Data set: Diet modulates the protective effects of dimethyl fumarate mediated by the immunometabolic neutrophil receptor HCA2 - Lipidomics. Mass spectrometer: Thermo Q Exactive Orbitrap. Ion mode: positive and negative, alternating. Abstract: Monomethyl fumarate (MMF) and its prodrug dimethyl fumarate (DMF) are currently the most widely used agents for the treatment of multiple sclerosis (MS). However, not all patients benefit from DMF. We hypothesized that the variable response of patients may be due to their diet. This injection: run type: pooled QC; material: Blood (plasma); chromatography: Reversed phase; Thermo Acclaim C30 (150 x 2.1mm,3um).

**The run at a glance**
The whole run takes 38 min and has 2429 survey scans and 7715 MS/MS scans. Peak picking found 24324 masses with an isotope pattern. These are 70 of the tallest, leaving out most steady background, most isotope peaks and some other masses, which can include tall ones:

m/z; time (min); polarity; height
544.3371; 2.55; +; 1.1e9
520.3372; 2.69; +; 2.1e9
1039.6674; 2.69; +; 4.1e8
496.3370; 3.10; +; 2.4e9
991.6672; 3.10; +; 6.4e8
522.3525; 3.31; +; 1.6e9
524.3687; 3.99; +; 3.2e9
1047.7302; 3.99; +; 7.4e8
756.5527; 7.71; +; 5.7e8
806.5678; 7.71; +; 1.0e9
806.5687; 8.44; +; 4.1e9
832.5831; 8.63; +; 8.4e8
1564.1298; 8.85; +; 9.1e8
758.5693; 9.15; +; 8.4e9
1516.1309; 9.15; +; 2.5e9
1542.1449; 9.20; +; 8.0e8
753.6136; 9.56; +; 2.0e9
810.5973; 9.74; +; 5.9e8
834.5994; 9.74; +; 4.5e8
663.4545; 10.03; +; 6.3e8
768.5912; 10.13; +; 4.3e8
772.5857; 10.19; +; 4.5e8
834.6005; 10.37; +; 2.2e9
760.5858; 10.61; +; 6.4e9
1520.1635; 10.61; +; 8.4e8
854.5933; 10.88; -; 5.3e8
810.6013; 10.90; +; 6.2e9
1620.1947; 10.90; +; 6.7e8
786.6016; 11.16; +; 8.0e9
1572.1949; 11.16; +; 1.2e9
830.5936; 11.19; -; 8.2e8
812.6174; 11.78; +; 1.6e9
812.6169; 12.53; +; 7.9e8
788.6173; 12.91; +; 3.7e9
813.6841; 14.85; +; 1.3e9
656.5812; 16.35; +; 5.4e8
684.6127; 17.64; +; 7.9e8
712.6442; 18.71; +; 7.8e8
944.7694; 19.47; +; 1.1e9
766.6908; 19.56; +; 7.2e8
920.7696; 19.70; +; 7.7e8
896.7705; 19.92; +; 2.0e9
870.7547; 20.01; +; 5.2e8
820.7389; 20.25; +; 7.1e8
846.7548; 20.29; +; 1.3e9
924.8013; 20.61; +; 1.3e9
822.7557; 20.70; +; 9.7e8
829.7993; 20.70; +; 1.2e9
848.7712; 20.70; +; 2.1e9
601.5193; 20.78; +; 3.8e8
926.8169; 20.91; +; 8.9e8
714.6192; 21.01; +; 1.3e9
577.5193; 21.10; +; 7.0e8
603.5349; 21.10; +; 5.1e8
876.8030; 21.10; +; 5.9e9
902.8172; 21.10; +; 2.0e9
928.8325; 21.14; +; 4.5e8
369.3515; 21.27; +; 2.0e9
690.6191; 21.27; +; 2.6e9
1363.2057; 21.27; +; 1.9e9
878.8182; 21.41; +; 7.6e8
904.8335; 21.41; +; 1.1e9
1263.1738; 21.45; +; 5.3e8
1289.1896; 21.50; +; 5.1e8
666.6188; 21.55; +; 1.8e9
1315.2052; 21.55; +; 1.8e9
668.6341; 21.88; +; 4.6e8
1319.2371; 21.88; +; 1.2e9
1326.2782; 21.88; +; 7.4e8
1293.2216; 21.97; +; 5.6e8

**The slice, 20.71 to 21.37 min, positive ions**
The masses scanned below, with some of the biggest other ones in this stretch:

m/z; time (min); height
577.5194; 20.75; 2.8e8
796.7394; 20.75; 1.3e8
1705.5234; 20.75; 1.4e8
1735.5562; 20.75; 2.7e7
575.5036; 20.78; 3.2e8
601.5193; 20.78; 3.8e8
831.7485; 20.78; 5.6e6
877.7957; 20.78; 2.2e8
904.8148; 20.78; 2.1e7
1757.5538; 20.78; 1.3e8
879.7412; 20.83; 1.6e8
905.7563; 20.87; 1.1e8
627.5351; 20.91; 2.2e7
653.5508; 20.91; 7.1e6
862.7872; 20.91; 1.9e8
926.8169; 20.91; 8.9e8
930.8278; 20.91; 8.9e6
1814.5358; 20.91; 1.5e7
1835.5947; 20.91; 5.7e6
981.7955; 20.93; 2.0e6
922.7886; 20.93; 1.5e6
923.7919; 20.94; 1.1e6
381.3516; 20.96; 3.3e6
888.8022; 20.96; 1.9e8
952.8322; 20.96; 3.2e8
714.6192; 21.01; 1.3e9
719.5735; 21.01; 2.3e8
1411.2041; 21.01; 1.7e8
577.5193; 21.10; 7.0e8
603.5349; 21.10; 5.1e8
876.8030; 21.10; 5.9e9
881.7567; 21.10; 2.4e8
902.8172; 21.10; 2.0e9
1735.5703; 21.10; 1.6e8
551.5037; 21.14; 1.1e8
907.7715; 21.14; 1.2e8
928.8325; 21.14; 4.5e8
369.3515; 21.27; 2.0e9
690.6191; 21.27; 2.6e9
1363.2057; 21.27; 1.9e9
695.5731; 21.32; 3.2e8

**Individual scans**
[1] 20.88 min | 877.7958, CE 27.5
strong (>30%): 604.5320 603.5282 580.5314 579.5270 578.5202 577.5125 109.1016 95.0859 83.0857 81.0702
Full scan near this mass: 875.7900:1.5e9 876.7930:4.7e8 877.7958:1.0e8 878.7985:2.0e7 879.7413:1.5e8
Best ion formula, uncertain: C54H105N2O6+. This ion alone may not settle the call. (p = 0.61).
Annotated peaks: 81.0702 C6H9+ | 83.0857 C6H11+ | 95.0859 C7H11+ | 109.1016 C8H13+ | 577.5125 C36H67NO4+• | 578.5202 C36H68NO4+ | 580.5314 C36H70NO4+ | 603.5282 C38H69NO4+• | 604.5320 C38H70NO4+

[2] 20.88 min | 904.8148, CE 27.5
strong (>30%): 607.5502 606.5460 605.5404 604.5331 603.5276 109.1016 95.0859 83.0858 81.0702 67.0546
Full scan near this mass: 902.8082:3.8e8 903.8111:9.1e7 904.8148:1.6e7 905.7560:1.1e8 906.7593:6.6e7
Best ion formula, uncertain: C57H108NO6+. The selected precursor is its M+2 isotope peak. (p = 0.74)

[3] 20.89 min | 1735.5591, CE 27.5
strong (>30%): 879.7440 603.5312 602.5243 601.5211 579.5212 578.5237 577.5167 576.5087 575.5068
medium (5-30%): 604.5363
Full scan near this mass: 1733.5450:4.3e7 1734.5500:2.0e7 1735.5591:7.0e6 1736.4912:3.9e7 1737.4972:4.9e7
Composition C110H208NO12+; not identified further. This ion alone may not settle the call. Some main peaks are unassigned, so the spectrum may be mixed.

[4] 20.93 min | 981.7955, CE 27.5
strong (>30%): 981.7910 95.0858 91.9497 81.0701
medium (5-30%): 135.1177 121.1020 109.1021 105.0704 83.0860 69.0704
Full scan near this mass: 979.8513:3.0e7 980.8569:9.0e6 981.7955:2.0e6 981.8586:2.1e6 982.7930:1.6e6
Best ion formula, uncertain: C63H106NaO6+. This ion alone may not settle the call. (p = 0.70) The spectrum may be mixed.
Annotated peaks: 69.0704 C5H9+ | 81.0701 C6H9+ | 83.0860 C6H11+ | 95.0858 C7H11+ | 105.0704 C8H9+ | 109.1021 C8H13+ | 121.1020 C9H13+ | 135.1177 C10H15+ | 981.7910 precursor

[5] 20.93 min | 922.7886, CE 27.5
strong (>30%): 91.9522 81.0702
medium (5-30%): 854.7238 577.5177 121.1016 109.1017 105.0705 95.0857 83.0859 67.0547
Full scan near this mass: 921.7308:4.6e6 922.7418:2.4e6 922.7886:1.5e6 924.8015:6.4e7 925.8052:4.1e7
Best ion formula, uncertain: C59H104NO6+. (p = 0.73) The spectrum may be mixed.
Annotated peaks: 67.0547 C5H7+ | 81.0702 C6H9+ | 83.0859 C6H11+ | 95.0857 C7H11+ | 105.0705 C8H9+ | 109.1017 C8H13+ | 121.1016 C9H13+ | 577.5177 C37H69O4+ | 854.7238 C54H96NO6+ (C5H8 lost)

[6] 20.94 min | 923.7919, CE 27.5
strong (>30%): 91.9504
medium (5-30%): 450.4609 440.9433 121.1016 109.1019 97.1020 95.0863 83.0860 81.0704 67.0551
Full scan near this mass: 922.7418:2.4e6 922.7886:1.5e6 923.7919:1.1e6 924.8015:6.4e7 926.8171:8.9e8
Best ion formula, uncertain: C59H104NO6+. The selected precursor is its M+1 isotope peak. (p = 0.74) The spectrum may be mixed.

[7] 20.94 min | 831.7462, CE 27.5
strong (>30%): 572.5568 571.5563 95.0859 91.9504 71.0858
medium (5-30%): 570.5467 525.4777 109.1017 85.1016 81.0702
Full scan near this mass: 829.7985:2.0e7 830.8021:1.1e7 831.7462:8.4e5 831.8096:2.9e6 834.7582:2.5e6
Best ion formula, uncertain: C53H99O6+. The spectrum may be mixed.
Annotated peaks: 71.0858 C5H11+ | 81.0702 C6H9+ | 85.1016 C6H13+ | 95.0859 C7H11+ | 109.1017 C8H13+ | 572.5568 C39H72O2+•

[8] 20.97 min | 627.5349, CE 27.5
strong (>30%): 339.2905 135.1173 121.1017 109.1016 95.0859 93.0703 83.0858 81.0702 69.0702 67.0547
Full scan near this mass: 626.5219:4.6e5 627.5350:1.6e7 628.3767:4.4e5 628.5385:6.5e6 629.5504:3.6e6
C41H71O4+; most likely C41H72O5 as [M+H-H2O]+. No structure assigned. (p = 0.85).
Annotated peaks: 67.0547 C5H7+ | 69.0702 C5H9+ | 81.0702 C6H9+ | 83.0858 C6H11+ | 93.0703 C7H9+ | 95.0859 C7H11+ | 109.1016 C8H13+ | 121.1017 C9H13+ | 135.1173 C10H15+ | 339.2905 C21H39O3+

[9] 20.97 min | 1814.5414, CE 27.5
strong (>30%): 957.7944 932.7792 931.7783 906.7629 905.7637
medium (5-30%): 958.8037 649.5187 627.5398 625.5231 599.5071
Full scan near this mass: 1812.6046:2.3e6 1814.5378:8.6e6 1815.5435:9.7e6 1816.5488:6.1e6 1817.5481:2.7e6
Best ion formula, uncertain: C118H205O12+. This ion alone may not settle the call. Some main peaks are unassigned, so the spectrum may be mixed.

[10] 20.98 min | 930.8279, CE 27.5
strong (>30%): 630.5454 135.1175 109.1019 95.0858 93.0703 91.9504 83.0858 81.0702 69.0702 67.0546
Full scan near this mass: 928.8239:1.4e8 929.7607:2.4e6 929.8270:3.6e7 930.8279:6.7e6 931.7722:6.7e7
Low-mass fragments fit 135.1175 C10H15+, 109.1019 C8H13+, 95.0858 C7H11+, 93.0703 C7H9+, 83.0858 C6H11+, 81.0702 C6H9+, 69.0702 C5H9+, 67.0546 C5H7+. No confident formula. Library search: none.

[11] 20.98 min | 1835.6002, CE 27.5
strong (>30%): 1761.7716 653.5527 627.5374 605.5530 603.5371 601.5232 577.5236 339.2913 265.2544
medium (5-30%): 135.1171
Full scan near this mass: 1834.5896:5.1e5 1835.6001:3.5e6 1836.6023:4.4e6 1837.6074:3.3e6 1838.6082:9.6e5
Best ion formula, uncertain: C118H212NO12+. This ion alone may not settle the call. Some main peaks are unassigned, so the spectrum may be mixed.

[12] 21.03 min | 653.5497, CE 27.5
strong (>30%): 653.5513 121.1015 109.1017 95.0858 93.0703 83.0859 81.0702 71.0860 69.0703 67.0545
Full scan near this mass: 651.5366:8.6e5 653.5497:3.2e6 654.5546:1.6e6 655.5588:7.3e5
Composition C41H74NaO4+; not identified further. This ion alone may not settle the call. (p = 0.97).
Annotated peaks: 67.0545 C5H7+ | 69.0703 C5H9+ | 71.0860 C5H11+ | 81.0702 C6H9+ | 83.0859 C6H11+ | 93.0703 C7H9+ | 95.0858 C7H11+ | 109.1017 C8H13+ | 121.1015 C9H13+ | 653.5513 precursor

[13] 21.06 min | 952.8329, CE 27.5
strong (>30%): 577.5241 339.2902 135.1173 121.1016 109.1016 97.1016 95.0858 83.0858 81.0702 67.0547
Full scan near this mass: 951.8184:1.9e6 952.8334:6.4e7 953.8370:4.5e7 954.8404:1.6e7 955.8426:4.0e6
Composition C61H110NO6+; not identified further. (p = 1.00).
Annotated peaks: 67.0547 C5H7+ | 81.0702 C6H9+ | 83.0858 C6H11+ | 95.0858 C7H11+ | 97.1016 C7H13+ | 109.1016 C8H13+ | 121.1016 C9H13+ | 135.1173 C10H15+ | 339.2902 C21H39O3+

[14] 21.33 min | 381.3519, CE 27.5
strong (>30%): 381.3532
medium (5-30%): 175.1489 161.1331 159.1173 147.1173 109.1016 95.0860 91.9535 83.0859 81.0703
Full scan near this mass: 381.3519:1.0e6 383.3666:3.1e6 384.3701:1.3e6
Composition C28H45+; not identified further. (p = 0.98).
Annotated peaks: 81.0703 C6H9+ | 83.0859 C6H11+ | 95.0860 C7H11+ | 109.1016 C8H13+ | 147.1173 C11H15+ | 159.1173 C12H15+ | 161.1331 C12H17+ | 175.1489 C13H19+ | 381.3532 precursor

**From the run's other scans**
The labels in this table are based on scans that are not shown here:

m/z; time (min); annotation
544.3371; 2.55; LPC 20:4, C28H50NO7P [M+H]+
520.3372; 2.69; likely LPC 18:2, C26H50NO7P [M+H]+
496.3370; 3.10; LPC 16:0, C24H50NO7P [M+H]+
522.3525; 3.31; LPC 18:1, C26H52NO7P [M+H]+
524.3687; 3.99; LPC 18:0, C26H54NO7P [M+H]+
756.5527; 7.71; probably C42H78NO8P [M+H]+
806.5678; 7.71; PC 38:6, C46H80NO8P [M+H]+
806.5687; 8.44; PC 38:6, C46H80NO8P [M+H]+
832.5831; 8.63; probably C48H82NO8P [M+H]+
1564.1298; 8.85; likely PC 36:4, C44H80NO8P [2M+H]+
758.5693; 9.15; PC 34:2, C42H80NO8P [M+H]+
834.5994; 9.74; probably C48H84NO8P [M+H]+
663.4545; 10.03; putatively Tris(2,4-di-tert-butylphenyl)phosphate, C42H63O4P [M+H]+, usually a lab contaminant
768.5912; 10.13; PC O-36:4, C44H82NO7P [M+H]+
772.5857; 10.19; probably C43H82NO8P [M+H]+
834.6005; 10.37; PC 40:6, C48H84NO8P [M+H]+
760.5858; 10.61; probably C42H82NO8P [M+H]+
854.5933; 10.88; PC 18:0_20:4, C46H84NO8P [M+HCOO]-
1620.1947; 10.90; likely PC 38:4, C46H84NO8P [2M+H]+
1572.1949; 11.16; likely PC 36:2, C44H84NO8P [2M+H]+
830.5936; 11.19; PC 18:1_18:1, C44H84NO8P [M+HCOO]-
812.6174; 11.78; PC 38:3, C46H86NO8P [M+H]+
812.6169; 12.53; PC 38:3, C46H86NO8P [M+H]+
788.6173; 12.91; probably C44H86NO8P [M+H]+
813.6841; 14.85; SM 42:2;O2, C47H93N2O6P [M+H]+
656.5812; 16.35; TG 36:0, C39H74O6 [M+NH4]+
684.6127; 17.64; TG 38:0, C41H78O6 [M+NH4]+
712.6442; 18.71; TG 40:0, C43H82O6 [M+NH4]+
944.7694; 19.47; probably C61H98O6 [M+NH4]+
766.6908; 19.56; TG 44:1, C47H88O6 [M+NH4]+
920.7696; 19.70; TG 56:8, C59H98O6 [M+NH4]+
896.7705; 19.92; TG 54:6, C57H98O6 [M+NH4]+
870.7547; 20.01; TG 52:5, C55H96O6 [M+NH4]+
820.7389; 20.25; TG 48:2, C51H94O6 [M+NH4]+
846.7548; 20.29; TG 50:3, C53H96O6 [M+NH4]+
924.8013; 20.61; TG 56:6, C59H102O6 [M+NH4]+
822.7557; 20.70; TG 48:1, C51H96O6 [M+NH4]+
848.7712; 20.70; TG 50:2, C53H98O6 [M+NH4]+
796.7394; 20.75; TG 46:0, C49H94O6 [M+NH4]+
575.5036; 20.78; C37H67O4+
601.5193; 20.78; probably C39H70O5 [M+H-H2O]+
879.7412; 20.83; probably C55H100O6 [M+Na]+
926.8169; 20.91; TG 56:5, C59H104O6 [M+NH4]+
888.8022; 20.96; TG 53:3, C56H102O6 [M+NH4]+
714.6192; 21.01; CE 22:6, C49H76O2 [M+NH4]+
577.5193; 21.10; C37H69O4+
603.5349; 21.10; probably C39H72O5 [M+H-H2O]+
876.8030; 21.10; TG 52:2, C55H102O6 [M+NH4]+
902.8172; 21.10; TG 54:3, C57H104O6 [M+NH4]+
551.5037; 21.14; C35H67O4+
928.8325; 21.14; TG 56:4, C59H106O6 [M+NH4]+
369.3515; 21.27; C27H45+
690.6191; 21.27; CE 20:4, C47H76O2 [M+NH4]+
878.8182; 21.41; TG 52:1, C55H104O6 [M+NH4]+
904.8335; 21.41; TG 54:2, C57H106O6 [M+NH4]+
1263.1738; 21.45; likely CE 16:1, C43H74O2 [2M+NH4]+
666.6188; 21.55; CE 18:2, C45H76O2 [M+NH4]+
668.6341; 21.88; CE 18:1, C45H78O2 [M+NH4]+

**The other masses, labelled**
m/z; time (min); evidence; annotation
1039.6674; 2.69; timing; probably [2M+H]+ of the molecule that gives 520.3372 (likely LPC 18:2)
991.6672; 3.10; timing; probably [2M+H]+ of the molecule that gives 496.3370 (LPC 16:0)
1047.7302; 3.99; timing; probably [2M+H]+ of the molecule that gives 524.3687 (LPC 18:0)
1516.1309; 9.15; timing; probably [2M+H]+ of the molecule that gives 758.5693 (PC 34:2)
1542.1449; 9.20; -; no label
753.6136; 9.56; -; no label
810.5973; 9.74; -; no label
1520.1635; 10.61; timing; probably [2M+H]+ of the molecule that gives 760.5858 (C42H82NO8P)
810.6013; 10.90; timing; probably [M+H]+ of the molecule that gives 1620.1947 (likely PC 38:4)
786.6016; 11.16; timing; probably [M+H]+ of the molecule that gives 1572.1949 (likely PC 36:2)
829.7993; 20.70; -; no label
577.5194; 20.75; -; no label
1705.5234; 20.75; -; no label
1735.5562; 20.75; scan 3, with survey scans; probably an isotope peak of 1731.5391, and not the ion that its scan alone suggests
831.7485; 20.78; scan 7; tentatively C53H99O6+ (the spectrum may be mixed)
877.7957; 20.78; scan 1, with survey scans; probably an isotope peak of 874.7872, and not the ion that its scan alone suggests
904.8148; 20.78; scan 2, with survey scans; probably an isotope peak of 900.8018
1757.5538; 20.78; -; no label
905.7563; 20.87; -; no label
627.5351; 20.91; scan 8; probably C41H72O5 [M+H-H2O]+
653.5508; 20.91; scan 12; probably C41H74NaO4+
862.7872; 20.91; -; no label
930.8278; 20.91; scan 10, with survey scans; probably an isotope peak of 929.8268
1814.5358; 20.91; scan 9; tentatively C118H205O12+ (the spectrum may be mixed)
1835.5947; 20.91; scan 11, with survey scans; probably an isotope peak of 1834.5890, and not the ion that its scan alone suggests
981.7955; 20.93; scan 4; tentatively C63H106NaO6+ (the spectrum may be mixed)
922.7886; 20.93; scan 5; tentatively C59H104NO6+ (the spectrum may be mixed)
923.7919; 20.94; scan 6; perhaps an isotope peak of C59H104NO6+
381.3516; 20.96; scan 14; C28H45+
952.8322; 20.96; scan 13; C61H110NO6+
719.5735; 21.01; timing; probably [M+Na]+ of the molecule that gives 714.6192 (CE 22:6)
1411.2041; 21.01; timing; probably [2M+NH4]+ of the molecule that gives 714.6192 (CE 22:6)
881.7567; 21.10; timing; probably [M+Na]+ of the molecule that gives 876.8030 (TG 52:2)
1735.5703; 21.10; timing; probably [2M+NH4]+ of the molecule that gives 876.8030 (TG 52:2)
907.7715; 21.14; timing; probably [M+Na]+ of the molecule that gives 902.8172 (TG 54:3)
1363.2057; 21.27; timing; probably [2M+NH4]+ of the molecule that gives 690.6191 (CE 20:4)
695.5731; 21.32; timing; probably [M+Na]+ of the molecule that gives 690.6191 (CE 20:4)
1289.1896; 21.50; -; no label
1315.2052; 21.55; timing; probably [2M+NH4]+ of the molecule that gives 666.6188 (CE 18:2)
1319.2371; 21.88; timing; probably [2M+NH4]+ of the molecule that gives 668.6341 (CE 18:1)
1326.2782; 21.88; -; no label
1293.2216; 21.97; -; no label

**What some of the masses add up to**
- At 2.69 min, 2 masses probably come from one molecule, likely LPC 18:2 (C26H50NO7P): 520.3372 [M+H]+ and 1039.6674 [2M+H]+.
- At 3.10 min, 2 masses probably come from one molecule, LPC 16:0 (C24H50NO7P): 496.3370 [M+H]+ and 991.6672 [2M+H]+.
- At 3.99 min, 2 masses probably come from one molecule, LPC 18:0 (C26H54NO7P): 524.3687 [M+H]+ and 1047.7302 [2M+H]+.
- At 9.15 min, 2 masses probably come from one molecule, PC 34:2 (C42H80NO8P): 758.5693 [M+H]+ and 1516.1309 [2M+H]+.
- At 10.61 min, 2 masses probably come from one molecule, C42H82NO8P: 760.5858 [M+H]+ and 1520.1635 [2M+H]+.
- At 10.90 min, 2 masses probably come from one molecule, likely PC 38:4 (C46H84NO8P): 1620.1947 [2M+H]+ and 810.6013 [M+H]+.
- At 11.16 min, 2 masses probably come from one molecule, likely PC 36:2 (C44H84NO8P): 1572.1949 [2M+H]+ and 786.6016 [M+H]+.
- At 21.01 min, 3 masses probably come from one molecule, CE 22:6 (C49H76O2): 714.6192 [M+NH4]+, 719.5735 [M+Na]+ and 1411.2041 [2M+NH4]+.
- At 21.10 min, 3 masses probably come from one molecule, TG 52:2 (C55H102O6): 876.8030 [M+NH4]+, 881.7567 [M+Na]+ and 1735.5703 [2M+NH4]+.
- At 21.10 min, 2 masses probably come from one molecule, TG 54:3 (C57H104O6): 902.8172 [M+NH4]+ and 907.7715 [M+Na]+.
- At 21.27 min, 3 masses probably come from one molecule, CE 20:4 (C47H76O2): 690.6191 [M+NH4]+, 695.5731 [M+Na]+ and 1363.2057 [2M+NH4]+.
- At 21.55 min, 2 masses probably come from one molecule, CE 18:2 (C45H76O2): 666.6188 [M+NH4]+ and 1315.2052 [2M+NH4]+.
- At 21.88 min, 2 masses probably come from one molecule, CE 18:1 (C45H78O2): 668.6341 [M+NH4]+ and 1319.2371 [2M+NH4]+.